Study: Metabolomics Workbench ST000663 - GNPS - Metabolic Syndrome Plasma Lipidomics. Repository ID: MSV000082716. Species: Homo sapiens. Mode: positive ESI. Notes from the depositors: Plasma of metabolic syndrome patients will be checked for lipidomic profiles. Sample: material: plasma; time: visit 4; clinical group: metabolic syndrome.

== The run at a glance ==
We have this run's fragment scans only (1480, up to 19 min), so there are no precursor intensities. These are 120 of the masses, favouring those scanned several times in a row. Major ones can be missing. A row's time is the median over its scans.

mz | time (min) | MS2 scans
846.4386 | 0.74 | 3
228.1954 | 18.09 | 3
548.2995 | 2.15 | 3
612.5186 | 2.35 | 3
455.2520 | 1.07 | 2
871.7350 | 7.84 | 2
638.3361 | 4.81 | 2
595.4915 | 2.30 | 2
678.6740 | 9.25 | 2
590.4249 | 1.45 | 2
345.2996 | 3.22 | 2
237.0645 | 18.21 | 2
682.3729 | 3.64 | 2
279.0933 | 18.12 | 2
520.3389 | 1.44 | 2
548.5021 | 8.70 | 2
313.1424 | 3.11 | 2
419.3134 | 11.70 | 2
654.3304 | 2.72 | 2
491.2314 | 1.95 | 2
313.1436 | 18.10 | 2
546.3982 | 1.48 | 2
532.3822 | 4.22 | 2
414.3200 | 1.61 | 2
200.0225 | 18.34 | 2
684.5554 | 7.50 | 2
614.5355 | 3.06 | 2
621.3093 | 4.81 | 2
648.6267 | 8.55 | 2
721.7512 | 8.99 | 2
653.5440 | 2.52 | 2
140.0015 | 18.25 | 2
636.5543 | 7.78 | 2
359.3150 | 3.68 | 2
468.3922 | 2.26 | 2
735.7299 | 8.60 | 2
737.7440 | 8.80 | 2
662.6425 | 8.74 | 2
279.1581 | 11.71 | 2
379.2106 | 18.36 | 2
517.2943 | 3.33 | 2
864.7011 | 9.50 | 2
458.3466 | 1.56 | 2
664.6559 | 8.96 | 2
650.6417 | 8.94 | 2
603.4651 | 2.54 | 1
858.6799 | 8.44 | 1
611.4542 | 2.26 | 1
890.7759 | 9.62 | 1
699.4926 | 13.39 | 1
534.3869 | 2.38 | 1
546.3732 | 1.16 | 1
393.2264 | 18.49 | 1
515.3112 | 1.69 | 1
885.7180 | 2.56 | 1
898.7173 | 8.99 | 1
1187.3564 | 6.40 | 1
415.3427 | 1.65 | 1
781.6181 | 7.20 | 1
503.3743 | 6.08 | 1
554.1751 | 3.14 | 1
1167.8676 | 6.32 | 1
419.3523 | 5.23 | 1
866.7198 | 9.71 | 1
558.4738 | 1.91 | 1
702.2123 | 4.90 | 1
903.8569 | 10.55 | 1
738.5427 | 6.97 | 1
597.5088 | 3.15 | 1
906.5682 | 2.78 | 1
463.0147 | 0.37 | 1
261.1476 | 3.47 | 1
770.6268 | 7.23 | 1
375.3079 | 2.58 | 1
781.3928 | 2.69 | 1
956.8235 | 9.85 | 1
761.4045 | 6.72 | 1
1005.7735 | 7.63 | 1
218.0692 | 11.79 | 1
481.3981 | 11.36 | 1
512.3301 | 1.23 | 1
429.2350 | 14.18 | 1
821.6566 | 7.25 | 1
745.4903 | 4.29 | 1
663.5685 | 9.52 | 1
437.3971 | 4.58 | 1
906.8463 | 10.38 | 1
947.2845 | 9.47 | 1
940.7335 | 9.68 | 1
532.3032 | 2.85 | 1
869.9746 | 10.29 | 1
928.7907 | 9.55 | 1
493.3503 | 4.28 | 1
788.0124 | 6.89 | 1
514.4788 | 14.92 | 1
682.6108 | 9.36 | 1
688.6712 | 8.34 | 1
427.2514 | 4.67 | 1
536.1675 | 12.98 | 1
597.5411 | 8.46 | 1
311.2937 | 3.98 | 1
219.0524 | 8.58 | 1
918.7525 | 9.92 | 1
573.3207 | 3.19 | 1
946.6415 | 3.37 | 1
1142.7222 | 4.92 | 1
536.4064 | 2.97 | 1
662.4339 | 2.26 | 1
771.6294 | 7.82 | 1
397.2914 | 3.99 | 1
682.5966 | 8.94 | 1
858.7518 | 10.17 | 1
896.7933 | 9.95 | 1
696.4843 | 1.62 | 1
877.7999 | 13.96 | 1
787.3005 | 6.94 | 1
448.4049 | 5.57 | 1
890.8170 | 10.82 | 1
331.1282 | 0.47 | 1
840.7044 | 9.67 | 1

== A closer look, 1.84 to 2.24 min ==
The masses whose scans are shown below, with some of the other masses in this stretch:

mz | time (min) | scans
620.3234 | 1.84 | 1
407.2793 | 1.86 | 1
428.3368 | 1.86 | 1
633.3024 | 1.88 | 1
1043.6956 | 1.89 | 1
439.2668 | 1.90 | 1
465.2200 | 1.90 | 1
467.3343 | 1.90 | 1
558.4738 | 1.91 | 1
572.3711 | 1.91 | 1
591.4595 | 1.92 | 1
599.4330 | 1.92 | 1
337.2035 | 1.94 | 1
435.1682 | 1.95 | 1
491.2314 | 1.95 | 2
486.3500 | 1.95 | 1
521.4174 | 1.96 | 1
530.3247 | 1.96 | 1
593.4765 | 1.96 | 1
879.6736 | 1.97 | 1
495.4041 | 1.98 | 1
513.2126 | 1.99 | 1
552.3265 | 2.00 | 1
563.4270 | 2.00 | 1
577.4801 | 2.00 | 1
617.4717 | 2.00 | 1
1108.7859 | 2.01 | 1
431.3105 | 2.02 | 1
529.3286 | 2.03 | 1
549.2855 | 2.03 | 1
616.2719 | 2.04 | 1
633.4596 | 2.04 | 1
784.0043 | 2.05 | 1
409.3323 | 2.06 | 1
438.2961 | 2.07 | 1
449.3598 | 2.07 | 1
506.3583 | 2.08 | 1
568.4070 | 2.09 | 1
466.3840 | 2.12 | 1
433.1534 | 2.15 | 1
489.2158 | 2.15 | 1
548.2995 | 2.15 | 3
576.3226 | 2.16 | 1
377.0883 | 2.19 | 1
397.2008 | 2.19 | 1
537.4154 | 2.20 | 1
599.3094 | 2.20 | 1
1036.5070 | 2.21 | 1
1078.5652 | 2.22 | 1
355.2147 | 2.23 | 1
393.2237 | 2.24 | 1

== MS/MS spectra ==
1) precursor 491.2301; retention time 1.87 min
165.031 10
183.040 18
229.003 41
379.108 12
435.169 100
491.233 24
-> Tentative composition C23H41O7P2+.
Fragment ions:
  491.233 C23H41O7P2+ precursor
  435.169 C19H33O7P2+ (C4H8 lost)
  379.108 C15H25O7P2+
  229.003 C5H11O6P2+
  165.031 C5H10O4P+

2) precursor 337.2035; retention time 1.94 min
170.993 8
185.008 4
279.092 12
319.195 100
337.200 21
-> Neutral losses: H2O to 319.195. Tentative formulas, best first: C16H33O5S+ 0.26; C19H30ClN2O+ 0.12.

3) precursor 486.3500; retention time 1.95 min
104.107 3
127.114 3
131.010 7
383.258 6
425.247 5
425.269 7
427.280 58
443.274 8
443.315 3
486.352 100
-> Neutral losses: C3H9N to 427.280. Low-mass fragments fit 104.107 C5H14NO+.

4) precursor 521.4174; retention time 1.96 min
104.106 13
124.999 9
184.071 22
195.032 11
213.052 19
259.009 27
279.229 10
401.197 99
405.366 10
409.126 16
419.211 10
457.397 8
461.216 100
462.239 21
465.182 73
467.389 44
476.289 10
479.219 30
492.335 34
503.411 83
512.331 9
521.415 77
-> Tentative composition C32H57O5+. This scan alone may not settle the call.

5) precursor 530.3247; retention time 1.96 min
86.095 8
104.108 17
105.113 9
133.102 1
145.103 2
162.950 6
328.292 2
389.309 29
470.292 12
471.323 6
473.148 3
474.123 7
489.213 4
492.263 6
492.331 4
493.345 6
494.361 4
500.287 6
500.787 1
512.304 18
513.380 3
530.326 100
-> lysophosphatidylethanolamine; LPE 22:4; C27H48NO7P; [M+H]+.
Fragment ions:
  530.326 C27H49NO7P+ precursor
  471.323 C26H48O5P+ (CHNO2 lost)
  133.102 C10H13+

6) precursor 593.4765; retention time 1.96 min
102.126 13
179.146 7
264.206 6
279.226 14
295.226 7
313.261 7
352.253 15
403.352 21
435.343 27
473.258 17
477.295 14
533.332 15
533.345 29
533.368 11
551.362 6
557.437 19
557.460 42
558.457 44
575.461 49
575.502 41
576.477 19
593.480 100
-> Tentative composition C36H65O6+.

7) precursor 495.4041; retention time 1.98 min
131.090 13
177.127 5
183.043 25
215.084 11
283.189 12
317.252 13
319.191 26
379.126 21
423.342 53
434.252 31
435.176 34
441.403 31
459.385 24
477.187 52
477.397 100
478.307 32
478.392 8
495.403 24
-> Tentative composition C30H55O5+.

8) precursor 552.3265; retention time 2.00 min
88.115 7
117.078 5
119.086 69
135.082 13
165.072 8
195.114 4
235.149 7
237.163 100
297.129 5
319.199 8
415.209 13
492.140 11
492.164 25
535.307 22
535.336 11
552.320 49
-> Low-mass fragments fit 135.082 C9H11O+, 119.086 C9H11+. Tentative formulas, best first: C26H51NO9P+ 0.10.

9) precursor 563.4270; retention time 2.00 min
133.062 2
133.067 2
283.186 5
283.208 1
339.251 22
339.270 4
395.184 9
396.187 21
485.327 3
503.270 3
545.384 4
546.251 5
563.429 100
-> Tentative composition C32H60NaO6+. This ion alone may not settle the call.

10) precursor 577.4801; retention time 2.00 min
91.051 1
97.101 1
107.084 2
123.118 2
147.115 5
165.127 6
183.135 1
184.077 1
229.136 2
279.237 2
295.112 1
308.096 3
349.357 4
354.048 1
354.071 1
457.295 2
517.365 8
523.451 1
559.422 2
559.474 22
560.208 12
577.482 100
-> Tentative composition C36H65O5+.

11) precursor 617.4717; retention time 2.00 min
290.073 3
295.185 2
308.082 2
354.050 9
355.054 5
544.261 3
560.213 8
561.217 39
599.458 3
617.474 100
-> Tentative composition C36H66NaO6+. This ion alone may not settle the call.

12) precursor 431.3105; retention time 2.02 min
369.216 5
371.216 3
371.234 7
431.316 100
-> Tentative composition C25H44NaO4+. This ion alone may not settle the call.

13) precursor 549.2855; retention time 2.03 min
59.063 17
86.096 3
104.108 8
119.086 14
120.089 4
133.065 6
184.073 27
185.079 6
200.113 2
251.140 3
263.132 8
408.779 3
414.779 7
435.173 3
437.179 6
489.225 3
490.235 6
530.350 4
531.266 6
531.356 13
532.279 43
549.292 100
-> Low-mass fragments fit 119.086 C9H11+, 86.096 C5H12N+.

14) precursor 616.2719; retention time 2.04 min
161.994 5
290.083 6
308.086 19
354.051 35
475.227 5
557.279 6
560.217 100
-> Tentative formulas, best first: C27H47NNaO11S+ 0.14.

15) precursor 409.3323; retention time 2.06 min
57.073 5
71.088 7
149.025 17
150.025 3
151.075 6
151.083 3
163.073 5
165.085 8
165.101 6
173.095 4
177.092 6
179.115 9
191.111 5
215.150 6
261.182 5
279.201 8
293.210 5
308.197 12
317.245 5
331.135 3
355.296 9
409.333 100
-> Tentative composition C25H45O4+. This scan alone may not settle the call.

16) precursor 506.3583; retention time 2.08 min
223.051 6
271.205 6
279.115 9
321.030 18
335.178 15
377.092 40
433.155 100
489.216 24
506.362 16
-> Tentative composition C26H53NO6P+. Much of the strong signal is not assigned to this ion.

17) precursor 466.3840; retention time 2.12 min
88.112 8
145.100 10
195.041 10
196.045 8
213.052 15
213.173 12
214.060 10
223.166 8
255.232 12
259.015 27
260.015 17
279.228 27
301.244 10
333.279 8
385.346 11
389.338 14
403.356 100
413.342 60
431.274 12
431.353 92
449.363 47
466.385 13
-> Tentatively the lipid FA 28:4;O2 (C28H48O4, [M+NH4]+).
Fragment ions:
  466.385 C28H52NO4+ precursor
  449.363 C28H49O4+ (NH3 lost)
  431.353 C28H47O3+ (H2O + NH3 lost)
  413.342 C28H45O2+ (2 H2O + NH3 lost)
  403.356 C27H47O2+ (CH5NO2 lost)
  385.346 C27H45O+
  333.279 C22H37O2+
  255.232 C16H31O2+
  145.100 C11H13+

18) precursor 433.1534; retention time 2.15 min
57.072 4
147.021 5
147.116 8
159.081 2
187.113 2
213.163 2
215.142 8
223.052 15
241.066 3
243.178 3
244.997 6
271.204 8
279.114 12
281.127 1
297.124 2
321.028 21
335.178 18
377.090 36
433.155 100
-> Neutral losses: H3PO4 to 335.178. Low-mass fragments fit 147.116 C11H15+.

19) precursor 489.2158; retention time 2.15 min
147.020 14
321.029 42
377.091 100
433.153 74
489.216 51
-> Tentative composition C23H39O7P2+. This ion alone may not settle the call.
Fragment ions:
  489.216 C23H39O7P2+ precursor
  433.153 C19H31O7P2+ (C4H8 lost)
  377.091 C15H23O7P2+
  321.029 C11H15O7P2+
  147.020 C5H8O3P+

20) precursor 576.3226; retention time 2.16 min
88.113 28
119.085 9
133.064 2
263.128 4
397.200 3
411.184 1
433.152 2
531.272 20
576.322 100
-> Low-mass fragments fit 119.085 C9H11+, 88.113 C5H14N+.

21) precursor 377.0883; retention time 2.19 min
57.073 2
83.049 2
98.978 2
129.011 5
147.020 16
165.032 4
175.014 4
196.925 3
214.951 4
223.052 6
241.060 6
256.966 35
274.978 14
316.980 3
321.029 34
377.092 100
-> Likely iron adduct ion: FeC17H23NO5+.

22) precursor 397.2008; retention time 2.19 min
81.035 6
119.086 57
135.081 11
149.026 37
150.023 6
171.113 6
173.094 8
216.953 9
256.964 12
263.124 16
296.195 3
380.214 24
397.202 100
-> Low-mass fragments fit 135.081 C9H11O+, 119.086 C9H11+.

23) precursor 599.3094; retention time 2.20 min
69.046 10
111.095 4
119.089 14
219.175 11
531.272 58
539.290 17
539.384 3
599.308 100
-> Neutral losses: C2H4O2 to 539.290. Low-mass fragments fit 69.046 C3H5N2+.

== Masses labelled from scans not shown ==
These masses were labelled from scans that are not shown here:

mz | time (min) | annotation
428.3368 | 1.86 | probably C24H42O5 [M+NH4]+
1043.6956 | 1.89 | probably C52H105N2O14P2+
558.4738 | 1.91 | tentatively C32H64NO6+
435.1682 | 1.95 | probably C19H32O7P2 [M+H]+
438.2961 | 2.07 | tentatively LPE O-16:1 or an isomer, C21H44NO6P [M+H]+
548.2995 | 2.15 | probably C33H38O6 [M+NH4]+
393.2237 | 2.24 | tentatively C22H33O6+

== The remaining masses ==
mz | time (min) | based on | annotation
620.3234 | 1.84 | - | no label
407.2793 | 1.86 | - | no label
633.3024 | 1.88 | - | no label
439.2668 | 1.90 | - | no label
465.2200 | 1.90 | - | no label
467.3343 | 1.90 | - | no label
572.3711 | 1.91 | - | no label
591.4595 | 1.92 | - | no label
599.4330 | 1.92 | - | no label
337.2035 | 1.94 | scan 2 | no label
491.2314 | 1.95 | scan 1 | tentatively C23H41O7P2+
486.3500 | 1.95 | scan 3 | no label
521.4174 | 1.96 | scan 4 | tentatively C32H57O5+
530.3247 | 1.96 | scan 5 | LPE 22:4, C27H48NO7P [M+H]+
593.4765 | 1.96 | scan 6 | tentatively C36H65O6+
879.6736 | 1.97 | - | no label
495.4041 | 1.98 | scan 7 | tentatively C30H55O5+
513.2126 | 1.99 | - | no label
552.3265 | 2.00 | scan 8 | no label
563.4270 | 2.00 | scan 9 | tentatively C32H60NaO6+
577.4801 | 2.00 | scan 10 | tentatively C36H65O5+
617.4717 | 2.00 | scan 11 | tentatively C36H66NaO6+
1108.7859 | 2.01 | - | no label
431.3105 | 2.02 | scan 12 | tentatively C25H44NaO4+
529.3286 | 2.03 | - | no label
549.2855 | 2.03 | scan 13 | no label
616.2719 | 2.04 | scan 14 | no label
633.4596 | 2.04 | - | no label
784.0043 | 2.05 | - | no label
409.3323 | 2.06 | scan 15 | tentatively C25H45O4+
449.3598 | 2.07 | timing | probably [M+H]+ of the molecule that gives 466.3840 (tentatively FA 28:4;O2)
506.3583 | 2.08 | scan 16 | tentatively C26H53NO6P+ (the spectrum may be mixed)
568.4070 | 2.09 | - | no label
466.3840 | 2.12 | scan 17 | tentatively FA 28:4;O2, C28H48O4 [M+NH4]+
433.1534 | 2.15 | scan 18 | no label
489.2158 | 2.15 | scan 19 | tentatively C23H39O7P2+
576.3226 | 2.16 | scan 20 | no label
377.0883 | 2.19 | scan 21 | probably an iron adduct ion
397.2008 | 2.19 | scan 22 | no label
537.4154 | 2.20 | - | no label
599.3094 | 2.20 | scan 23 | no label
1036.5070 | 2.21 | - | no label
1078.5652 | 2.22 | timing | probably [2M+NH4]+ of the molecule that gives 548.2995 (C33H38O6)
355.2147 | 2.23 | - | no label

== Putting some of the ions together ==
- At 2.12 min, 2 masses probably come from one molecule, tentatively FA 28:4;O2 (C28H48O4): 466.3840 [M+NH4]+ and 449.3598 [M+H]+.
- At 2.15 min, 2 masses probably come from one molecule, C33H38O6: 548.2995 [M+NH4]+ and 1078.5652 [2M+NH4]+.